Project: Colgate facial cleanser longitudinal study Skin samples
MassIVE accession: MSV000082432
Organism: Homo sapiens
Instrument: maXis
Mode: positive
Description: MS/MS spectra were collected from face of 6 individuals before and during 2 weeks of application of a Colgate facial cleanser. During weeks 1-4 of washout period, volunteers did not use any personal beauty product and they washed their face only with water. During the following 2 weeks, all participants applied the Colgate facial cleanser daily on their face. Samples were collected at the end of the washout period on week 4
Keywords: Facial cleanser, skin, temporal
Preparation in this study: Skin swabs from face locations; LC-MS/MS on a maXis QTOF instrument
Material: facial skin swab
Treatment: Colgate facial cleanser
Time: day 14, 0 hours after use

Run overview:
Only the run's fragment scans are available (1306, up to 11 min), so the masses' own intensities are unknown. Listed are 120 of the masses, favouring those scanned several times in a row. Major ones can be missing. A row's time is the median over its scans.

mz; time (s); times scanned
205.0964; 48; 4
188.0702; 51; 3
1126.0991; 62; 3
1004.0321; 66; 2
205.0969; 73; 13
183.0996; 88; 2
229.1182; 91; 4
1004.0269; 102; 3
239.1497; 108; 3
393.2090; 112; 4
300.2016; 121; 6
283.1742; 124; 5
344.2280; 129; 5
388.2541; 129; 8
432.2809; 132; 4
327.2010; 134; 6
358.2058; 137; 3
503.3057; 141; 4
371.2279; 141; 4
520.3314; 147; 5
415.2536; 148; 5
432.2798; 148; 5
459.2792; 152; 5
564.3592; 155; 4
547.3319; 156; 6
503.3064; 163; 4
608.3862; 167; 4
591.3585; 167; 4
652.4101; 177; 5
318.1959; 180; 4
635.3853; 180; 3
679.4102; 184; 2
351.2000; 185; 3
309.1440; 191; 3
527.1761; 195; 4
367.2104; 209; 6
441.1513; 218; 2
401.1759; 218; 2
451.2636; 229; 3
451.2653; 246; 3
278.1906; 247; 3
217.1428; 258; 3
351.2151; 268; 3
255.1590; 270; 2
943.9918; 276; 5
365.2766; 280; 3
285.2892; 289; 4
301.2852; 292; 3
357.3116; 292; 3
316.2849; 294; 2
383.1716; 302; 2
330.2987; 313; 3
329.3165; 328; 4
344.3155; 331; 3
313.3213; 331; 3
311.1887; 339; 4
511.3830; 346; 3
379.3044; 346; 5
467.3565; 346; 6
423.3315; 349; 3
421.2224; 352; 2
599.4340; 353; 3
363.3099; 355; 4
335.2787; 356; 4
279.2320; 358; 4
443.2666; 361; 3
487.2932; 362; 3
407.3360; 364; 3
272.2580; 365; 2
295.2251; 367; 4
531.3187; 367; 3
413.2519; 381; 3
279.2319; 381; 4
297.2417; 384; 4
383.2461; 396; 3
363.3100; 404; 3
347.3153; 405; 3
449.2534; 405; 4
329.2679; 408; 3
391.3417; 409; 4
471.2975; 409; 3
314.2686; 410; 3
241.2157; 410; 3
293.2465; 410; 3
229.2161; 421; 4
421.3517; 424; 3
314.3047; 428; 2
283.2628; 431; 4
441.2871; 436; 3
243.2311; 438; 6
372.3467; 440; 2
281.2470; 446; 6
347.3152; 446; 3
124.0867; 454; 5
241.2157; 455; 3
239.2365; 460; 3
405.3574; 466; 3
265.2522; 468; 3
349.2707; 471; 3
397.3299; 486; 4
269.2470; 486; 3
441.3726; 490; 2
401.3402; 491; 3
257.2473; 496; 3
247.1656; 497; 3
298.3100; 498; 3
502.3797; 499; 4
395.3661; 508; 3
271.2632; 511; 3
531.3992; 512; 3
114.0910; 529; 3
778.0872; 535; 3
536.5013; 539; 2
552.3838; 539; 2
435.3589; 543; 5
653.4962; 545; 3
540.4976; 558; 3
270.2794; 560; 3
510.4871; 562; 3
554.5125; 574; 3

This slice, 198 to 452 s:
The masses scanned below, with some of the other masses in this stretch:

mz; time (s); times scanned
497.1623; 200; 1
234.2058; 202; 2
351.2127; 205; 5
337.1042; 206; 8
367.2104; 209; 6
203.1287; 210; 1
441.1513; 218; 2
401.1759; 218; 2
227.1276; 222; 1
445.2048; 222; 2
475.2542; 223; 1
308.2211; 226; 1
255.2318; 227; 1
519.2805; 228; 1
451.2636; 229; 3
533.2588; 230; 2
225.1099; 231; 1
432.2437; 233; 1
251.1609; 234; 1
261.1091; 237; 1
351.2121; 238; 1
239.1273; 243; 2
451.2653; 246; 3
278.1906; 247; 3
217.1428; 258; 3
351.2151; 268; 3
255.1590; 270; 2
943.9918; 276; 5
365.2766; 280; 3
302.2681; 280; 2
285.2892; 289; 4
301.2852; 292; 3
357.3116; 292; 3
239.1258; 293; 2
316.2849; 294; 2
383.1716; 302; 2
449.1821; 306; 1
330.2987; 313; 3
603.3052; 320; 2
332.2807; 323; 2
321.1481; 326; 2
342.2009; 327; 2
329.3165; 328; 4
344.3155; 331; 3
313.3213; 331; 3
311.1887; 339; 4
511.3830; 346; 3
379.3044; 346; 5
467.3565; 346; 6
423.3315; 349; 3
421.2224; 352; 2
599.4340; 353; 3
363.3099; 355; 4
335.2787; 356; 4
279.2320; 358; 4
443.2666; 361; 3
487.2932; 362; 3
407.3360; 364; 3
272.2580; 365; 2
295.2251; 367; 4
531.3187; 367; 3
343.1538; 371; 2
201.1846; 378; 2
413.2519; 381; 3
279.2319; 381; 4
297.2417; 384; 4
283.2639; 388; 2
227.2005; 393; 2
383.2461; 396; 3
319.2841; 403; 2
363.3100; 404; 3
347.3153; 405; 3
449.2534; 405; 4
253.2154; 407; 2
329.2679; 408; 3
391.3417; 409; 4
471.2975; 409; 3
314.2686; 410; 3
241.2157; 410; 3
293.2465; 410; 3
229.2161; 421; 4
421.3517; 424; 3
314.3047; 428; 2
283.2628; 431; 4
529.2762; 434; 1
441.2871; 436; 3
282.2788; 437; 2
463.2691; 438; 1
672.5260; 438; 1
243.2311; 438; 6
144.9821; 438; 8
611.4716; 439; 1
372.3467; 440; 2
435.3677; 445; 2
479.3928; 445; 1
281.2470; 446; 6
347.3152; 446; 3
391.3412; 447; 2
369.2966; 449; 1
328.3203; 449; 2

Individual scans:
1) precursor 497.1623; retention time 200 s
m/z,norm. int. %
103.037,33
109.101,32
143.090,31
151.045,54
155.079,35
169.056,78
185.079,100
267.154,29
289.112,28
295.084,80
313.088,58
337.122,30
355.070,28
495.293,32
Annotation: Ion formula probably C23H29O12+. A better scan would help confirm this.

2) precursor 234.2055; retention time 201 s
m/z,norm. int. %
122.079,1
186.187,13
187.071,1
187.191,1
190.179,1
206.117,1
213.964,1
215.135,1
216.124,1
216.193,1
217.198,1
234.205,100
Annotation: Likely formula C12H27NO3 ([M+H]+, ion C12H28NO3+). A better scan would help confirm this.
Candidates for C12H27NO3 [M+H]+, with the chance of each:
  N,N-bis(2-hydroxyethyl)octan-1-amine oxide, CCCCCCCC[N+]([O-])(CCO)CCO, p=0.41
  not listed, p=0.59
Peak assignments:
  186.187 = C11H24NO+ (CH4O2 lost)
  190.179 = C10H24NO2+ (C2H4O lost)
  234.205 = C12H28NO3+ (precursor)

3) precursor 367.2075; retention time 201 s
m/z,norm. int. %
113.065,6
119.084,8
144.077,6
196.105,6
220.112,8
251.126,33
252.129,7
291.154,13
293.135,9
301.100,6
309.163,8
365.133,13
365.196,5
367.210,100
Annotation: Ion formula probably C18H32NaO6+. A better scan would help confirm this.

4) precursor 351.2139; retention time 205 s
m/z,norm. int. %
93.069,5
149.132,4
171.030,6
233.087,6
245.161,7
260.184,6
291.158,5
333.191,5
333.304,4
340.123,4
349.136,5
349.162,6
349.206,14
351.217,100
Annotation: Ion formula probably C20H31O5+. A better scan would help confirm this.

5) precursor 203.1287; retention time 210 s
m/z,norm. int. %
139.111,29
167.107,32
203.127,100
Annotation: Tentatively Sebacic acid, O=C(O)CCCCCCCCC(=O)O or a related isomer (C10H18O4, [M+H]+). A better scan would help confirm this.
Candidates for C10H18O4 [M+H]+, with the chance of each:
  Sebacic acid, O=C(O)CCCCCCCCC(=O)O, p=0.26
  not listed, p=0.74
Peak assignments:
  139.111 = C9H15O+ (CH2O2 + H2O lost)
  167.107 = C10H15O2+ (2 H2O lost)
  203.127 = C10H19O4+ (precursor)

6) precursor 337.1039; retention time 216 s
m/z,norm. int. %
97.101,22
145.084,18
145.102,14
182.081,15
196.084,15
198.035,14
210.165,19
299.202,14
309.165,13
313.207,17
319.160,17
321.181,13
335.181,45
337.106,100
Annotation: Ion formula probably C18H18NaO5+. This ion alone may not settle the call.

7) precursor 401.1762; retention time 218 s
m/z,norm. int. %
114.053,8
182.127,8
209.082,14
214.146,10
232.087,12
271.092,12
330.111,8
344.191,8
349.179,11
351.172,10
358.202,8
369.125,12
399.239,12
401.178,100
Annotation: Formula: undetermined. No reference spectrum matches.

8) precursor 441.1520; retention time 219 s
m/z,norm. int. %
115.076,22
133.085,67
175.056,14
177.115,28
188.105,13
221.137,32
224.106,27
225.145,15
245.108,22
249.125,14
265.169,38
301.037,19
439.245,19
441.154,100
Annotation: Ion formula probably C22H26NaO8+. A better scan would help confirm this.

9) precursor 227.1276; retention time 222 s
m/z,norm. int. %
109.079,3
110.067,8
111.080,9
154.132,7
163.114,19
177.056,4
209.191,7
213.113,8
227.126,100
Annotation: Ion formula C12H19O4+; adduct and structure open. A better scan would help confirm this.

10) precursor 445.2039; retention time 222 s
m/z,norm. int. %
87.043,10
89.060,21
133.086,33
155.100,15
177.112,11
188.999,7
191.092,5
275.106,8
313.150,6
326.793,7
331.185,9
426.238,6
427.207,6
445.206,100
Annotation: Fragments with one fitting formula: 89.060 C4H9O2+, 87.043 C4H7O2+. Often a marker: 89.060 (polyethylene glycol unit); isomers are possible. Formula: undetermined. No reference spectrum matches.

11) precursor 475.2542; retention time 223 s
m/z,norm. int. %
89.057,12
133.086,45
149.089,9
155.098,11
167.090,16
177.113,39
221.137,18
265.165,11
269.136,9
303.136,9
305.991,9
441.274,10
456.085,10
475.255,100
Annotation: Ion formula probably C21H40NaO10+. This ion alone may not settle the call.

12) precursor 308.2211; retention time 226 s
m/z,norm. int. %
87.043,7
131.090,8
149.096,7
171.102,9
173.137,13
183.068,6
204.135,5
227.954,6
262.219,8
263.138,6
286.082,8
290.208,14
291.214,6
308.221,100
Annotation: Likely formula C18H29NO3 ([M+H]+, ion C18H30NO3+).

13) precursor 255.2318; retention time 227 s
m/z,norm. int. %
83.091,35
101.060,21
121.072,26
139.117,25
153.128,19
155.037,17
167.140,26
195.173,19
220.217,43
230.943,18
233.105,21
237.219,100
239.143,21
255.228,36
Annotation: Ion formula C16H31O2+; adduct and structure open.

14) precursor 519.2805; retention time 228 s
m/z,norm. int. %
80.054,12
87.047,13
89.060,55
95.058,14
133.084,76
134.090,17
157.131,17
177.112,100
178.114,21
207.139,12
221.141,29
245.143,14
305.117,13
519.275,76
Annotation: Ion formula C25H43O11+; adduct and structure open. A better scan would help confirm this. Some main peaks are unassigned, so the spectrum may be mixed.

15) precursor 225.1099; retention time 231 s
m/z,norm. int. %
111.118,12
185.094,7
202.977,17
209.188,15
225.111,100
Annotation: Ion formula probably C10H18NaO4+. A better scan would help confirm this.

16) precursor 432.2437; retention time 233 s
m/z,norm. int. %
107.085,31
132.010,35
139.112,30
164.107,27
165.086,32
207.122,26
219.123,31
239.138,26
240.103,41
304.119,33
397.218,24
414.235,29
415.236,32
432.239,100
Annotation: Precursor loses H2O to 414.235. Formula: undetermined. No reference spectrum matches.

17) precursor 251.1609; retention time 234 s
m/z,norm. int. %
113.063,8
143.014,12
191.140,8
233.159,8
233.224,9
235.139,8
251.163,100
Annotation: Ion formula probably C13H24NaO3+. A better scan would help confirm this.

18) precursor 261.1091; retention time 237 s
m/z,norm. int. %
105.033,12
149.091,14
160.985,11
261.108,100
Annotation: Ion formula probably C13H18NaO4+.
Peak assignments:
  105.033 = C7H5O+
  261.108 = C13H18NaO4+ (precursor)

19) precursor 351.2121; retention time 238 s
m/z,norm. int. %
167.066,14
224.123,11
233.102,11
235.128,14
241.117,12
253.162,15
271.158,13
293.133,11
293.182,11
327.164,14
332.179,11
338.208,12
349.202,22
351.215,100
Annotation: Ion formula probably C18H32NaO5+. This ion alone may not settle the call.

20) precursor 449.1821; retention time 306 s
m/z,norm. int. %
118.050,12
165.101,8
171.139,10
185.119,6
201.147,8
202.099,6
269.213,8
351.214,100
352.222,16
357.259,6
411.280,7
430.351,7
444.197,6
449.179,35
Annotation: Likely formula C18H34O9S ([M+Na]+, ion C18H34NaO9S+). This ion alone may not settle the call.
Peak assignments:
  171.139 = C10H19O2+
  269.213 = C16H29O3+
  351.214 = C18H32NaO5+ (H2O4S lost)
  449.179 = C18H34NaO9S+ (precursor)

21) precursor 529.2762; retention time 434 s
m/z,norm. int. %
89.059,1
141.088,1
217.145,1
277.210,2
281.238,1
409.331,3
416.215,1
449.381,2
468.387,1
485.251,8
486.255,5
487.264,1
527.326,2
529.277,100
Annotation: Ion formula probably C28H42NaO8+.
Peak assignments:
  141.088 = C6H14NaO2+
  217.145 = C11H21O4+
  487.264 = C26H40NaO7+ (C2H2O lost)
  529.277 = C28H42NaO8+ (precursor)

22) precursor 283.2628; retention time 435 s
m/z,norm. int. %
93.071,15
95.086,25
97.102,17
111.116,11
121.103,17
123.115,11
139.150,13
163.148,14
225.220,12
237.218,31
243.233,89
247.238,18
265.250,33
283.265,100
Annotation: A weak lead: FA 16:1 ethyl ester, C18H34O2, [M+H]+. A better scan would help confirm this.
Peak assignments:
  93.071 = C7H9+
  95.086 = C7H11+
  97.102 = C7H13+
  111.116 = C8H15+
  225.220 = C15H29O+ (C3H6O lost)
  243.233 = C15H31O2+ (C3H4 lost)
  283.265 = C18H35O2+ (precursor)

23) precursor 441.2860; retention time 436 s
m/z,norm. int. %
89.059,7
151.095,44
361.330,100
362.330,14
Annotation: Tentatively 2-[2-(2-pentadecoxyethoxy)ethoxy]ethyl hydrogen sulfate, CCCCCCCCCCCCCCCOCCOCCOCCOS(=O)(=O)O or a related isomer (C21H44O7S, [M+H]+).
Peak assignments:
  89.059 = C4H9O2+
  151.095 = C6H15O4+
  361.330 = C21H45O4+ (SO3 lost)

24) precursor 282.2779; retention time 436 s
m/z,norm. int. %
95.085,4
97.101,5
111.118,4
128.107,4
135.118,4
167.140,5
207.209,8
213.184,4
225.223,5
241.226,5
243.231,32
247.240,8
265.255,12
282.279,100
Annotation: Ion formula C18H36NO+; adduct and structure open. A better scan would help confirm this.

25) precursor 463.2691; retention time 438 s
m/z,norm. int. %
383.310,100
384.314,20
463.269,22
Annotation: Elutes with scan 23, and the two masses fit one molecule, C21H44O7S, as [M+H]+ there and [M+Na]+ here. Tentatively 2-[2-(2-pentadecoxyethoxy)ethoxy]ethyl hydrogen sulfate, CCCCCCCCCCCCCCCOCCOCCOCCOS(=O)(=O)O or a related isomer (C21H44O7S, [M+Na]+).
Peak assignments:
  383.310 = C21H44NaO4+ (SO3 lost)
  463.269 = C21H44NaO7S+ (precursor)

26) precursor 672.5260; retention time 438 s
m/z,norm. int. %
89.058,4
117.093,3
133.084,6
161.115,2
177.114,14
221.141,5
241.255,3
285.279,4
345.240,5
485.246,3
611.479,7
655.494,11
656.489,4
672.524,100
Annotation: Ion formula probably C34H74NO11+.
Peak assignments:
  285.279 = C18H37O2+
  345.240 = C22H33O3+
  655.494 = C34H71O11+ (NH3 lost)
  656.489 = C33H70NO11+ (CH4 lost)
  672.524 = C34H74NO11+ (precursor)

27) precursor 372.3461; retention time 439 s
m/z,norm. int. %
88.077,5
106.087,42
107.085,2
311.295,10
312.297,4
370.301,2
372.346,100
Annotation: Tentatively N,N-bis(2-hydroxyethyl)octadecanamide, CCCCCCCCCCCCCCCCCC(=O)N(CCO)CCO or a related isomer (C22H45NO3, [M+H]+). Likely class: Fatty Acyls.
Peak assignments:
  88.077 = C4H10NO+
  106.087 = C4H12NO2+
  107.085 = C8H11+
  311.295 = C20H39O2+ (C2H7NO lost)
  372.346 = C22H46NO3+ (precursor)

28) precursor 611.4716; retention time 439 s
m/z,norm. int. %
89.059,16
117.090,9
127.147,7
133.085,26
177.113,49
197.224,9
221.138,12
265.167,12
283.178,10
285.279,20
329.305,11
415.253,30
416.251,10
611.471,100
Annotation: Tentatively CCCCCCCCCCCCCCOCCOCCOCCOCCOCCOCCOCCOCCOCCO or a related isomer (C32H66O10, [M+H]+).
Peak assignments:
  89.059 = C4H9O2+
  117.090 = C6H13O2+
  133.085 = C6H13O3+
  177.113 = C8H17O4+
  221.138 = C10H21O5+
  265.167 = C12H25O6+
  285.279 = C18H37O2+
  329.305 = C20H41O3+
  415.253 = C18H39O10+
  611.471 = C32H67O10+ (precursor)

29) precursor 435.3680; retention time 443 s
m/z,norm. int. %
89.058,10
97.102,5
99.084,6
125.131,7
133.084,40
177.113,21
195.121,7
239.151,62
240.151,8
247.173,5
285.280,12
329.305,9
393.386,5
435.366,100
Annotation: Ion formula C24H51O6+; adduct and structure open. A better scan would help confirm this.

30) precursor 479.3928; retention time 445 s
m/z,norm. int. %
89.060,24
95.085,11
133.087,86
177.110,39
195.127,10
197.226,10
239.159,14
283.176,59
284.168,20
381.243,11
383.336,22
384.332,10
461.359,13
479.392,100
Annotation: Likely formula C26H54O7 ([M+H]+, ion C26H55O7+).
Candidates for C26H54O7 [M+H]+, with the chance of each:
  3,6,9,12,15,18-Hexaoxadotriacontan-1-ol, CCCCCCCCCCCCCCOCCOCCOCCOCCOCCOCCO, p=0.38
  CCCCCCCCCCOCCOCCOCCOCCOCCOCCCCCCO, p=0.07
  CC(C)(C)OCCCCCCCCCCCCOCCOCCOCCOCCOCCO, p=0.05
  CCCCCCCCCCCCCCC(O)COCCOCCOCCOCCOCCO, p=0.04
  not listed, p=0.46
Peak assignments:
  95.085 = C7H11+
  197.226 = C14H29+
  283.176 = C12H27O7+
  479.392 = C26H55O7+ (precursor)

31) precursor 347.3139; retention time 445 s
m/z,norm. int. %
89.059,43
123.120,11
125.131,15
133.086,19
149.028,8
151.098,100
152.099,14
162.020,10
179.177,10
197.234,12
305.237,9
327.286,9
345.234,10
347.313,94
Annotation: Likely formula C20H42O4 ([M+H]+, ion C20H43O4+).

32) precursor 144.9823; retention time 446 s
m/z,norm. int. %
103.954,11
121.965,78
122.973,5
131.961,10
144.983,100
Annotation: Likely inorganic or metal-containing ion.

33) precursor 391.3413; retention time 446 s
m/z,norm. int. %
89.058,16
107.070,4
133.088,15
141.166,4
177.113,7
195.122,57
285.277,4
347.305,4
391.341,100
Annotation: Likely formula C22H46O5 ([M+H]+, ion C22H47O5+). A better scan would help confirm this.
Candidates for C22H46O5 [M+H]+, with the chance of each:
  2-[2-[2-(2-tetradecoxyethoxy)ethoxy]ethoxy]ethanol, CCCCCCCCCCCCCCOCCOCCOCCOCCO, p=0.47
  not listed, p=0.53
Peak assignments:
  107.070 = C4H11O3+
  195.122 = C8H19O5+
  285.277 = C18H37O2+
  391.341 = C22H47O5+ (precursor)

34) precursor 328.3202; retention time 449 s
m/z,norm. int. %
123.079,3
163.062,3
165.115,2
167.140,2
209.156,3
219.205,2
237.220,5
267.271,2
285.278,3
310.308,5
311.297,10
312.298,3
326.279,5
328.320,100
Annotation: Likely formula C20H41NO2 ([M+H]+, ion C20H42NO2+).

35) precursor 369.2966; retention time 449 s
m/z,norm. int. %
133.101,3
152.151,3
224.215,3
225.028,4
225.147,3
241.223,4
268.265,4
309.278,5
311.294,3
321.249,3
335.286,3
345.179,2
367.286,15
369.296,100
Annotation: Appears at about the same time as scan 31, and together they fit one molecule, C20H42O4, as [M+H]+ there and [M+Na]+ here. Going by this scan only: Precursor loses C2H4O2 to 309.278. Fragments with one fitting formula: 133.101 C10H13+. Formula: undetermined. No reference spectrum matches.

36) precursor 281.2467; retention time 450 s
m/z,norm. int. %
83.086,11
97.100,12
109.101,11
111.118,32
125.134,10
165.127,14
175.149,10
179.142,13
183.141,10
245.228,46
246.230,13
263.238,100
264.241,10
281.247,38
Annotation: Likely formula C18H32O2 ([M+H]+, ion C18H33O2+).
Peak assignments:
  83.086 = C6H11+
  97.100 = C7H13+
  109.101 = C8H13+
  111.118 = C8H15+
  125.134 = C9H17+
  165.127 = C11H17O+
  179.142 = C12H19O+
  245.228 = C18H29+ (2 H2O lost)
  263.238 = C18H31O+ (H2O lost)
  281.247 = C18H33O2+ (precursor)

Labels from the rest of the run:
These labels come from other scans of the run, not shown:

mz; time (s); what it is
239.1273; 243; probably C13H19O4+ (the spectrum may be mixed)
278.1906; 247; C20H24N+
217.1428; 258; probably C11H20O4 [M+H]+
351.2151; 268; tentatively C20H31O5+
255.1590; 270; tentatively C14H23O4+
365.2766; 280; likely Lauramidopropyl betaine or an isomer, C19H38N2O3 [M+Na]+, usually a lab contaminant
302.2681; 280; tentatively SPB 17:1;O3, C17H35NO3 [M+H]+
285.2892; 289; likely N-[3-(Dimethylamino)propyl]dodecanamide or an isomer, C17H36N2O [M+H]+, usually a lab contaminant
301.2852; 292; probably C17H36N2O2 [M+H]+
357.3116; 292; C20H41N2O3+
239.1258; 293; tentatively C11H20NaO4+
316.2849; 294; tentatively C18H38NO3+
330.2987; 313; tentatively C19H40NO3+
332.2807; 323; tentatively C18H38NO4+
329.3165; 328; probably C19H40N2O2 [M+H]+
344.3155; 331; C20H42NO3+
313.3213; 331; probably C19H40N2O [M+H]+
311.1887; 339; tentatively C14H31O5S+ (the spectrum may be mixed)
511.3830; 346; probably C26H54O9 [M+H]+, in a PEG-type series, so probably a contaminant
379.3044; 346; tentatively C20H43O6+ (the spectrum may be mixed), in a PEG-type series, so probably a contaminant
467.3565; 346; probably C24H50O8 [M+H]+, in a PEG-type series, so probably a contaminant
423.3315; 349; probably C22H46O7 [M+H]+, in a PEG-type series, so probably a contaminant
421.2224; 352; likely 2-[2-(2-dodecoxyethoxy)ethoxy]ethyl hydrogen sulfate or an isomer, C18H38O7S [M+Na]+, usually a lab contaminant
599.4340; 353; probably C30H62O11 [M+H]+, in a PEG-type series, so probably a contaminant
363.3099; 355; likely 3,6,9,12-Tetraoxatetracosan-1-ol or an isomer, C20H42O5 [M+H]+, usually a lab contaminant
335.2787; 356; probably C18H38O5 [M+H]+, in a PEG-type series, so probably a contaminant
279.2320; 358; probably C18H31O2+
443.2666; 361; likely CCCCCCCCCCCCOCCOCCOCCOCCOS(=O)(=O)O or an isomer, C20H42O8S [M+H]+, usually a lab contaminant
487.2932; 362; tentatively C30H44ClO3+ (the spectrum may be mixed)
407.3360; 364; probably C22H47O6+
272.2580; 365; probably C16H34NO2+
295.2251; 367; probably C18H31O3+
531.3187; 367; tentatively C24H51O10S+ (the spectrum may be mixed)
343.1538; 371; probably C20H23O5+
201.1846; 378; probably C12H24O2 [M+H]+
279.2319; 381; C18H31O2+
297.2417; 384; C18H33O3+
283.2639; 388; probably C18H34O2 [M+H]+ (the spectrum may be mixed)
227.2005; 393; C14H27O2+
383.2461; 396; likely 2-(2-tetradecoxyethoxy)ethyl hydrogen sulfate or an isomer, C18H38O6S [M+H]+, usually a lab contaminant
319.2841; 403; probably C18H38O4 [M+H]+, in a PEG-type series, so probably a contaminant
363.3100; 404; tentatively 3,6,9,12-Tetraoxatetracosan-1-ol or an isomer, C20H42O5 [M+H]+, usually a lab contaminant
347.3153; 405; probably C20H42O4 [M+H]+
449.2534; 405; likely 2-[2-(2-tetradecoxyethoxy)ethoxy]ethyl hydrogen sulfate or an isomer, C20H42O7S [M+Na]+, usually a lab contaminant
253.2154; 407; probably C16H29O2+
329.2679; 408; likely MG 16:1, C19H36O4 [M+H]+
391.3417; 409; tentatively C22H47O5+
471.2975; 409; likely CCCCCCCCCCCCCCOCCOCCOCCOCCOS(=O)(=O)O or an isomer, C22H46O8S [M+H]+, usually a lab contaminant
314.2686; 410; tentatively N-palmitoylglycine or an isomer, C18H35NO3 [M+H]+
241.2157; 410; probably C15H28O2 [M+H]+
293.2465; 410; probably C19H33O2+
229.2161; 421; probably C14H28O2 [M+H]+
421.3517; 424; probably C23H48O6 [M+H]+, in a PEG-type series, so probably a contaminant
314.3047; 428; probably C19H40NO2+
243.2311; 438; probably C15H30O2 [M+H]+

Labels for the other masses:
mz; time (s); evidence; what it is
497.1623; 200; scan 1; tentatively C23H29O12+
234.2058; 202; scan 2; probably C12H27NO3 [M+H]+
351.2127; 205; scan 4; tentatively C20H31O5+
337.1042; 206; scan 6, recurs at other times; tentatively C18H18NaO5+ (perhaps background, or a peak's tail)
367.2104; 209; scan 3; tentatively C18H32NaO6+
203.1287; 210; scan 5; tentatively Sebacic acid or an isomer, C10H18O4 [M+H]+
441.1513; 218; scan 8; tentatively C22H26NaO8+
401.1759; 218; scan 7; unknown
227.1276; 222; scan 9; probably C12H19O4+
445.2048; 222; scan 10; unknown
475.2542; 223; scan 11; tentatively C21H40NaO10+
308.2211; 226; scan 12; probably C18H29NO3 [M+H]+
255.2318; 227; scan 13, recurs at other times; probably C16H31O2+ (perhaps background, or a peak's tail)
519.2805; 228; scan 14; probably C25H43O11+ (the spectrum may be mixed)
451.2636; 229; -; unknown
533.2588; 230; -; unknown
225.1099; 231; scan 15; tentatively C10H18NaO4+
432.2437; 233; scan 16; unknown
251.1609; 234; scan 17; tentatively C13H24NaO3+
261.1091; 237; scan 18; tentatively C13H18NaO4+
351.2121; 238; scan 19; tentatively C18H32NaO5+
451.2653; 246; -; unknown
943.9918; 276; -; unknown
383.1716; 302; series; likely a PEG-type polymer or detergent, one of a series with steps of C2H4O
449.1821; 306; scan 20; probably C18H34O9S [M+Na]+, in a PEG-type series, so probably a contaminant
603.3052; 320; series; likely a PEG-type polymer or detergent, one of a series with steps of C2H4O
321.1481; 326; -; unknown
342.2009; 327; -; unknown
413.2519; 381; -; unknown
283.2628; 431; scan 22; tentatively FA 16:1 ethyl ester, C18H34O2 [M+H]+
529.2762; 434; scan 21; tentatively C28H42NaO8+
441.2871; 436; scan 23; tentatively 2-[2-(2-pentadecoxyethoxy)ethoxy]ethyl hydrogen sulfate or an isomer, C21H44O7S [M+H]+, usually a lab contaminant
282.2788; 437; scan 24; probably C18H36NO+
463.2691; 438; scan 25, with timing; probably [M+Na]+ of the molecule that gives 441.2871 (C21H44O7S), usually a lab contaminant
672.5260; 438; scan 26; tentatively C34H74NO11+
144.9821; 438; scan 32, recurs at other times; probably an inorganic or metal-containing ion (perhaps background, or a peak's tail)
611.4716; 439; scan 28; tentatively CCCCCCCCCCCCCCOCCOCCOCCOCCOCCOCCOCCOCCOCCO or an isomer, C32H66O10 [M+H]+, usually a lab contaminant
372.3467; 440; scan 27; tentatively N,N-bis(2-hydroxyethyl)octadecanamide or an isomer, C22H45NO3 [M+H]+, usually a lab contaminant
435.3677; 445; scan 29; probably C24H51O6+
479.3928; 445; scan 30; probably C26H54O7 [M+H]+
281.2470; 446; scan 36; probably C18H32O2 [M+H]+
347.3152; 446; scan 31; probably C20H42O4 [M+H]+
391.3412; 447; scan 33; probably C22H46O5 [M+H]+
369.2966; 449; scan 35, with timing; probably [M+Na]+ of the molecule that gives 347.3152 (C20H42O4)
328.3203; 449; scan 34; probably C20H41NO2 [M+H]+

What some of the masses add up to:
- At 436 s, 2 masses probably come from one molecule, tentatively 2-[2-(2-pentadecoxyethoxy)ethoxy]ethyl hydrogen sulfate or an isomer (C21H44O7S), usually a lab contaminant: 441.2871 [M+H]+ and 463.2691 [M+Na]+.
- At 446 s, 2 masses probably come from one molecule, C20H42O4: 347.3152 [M+H]+ and 369.2966 [M+Na]+.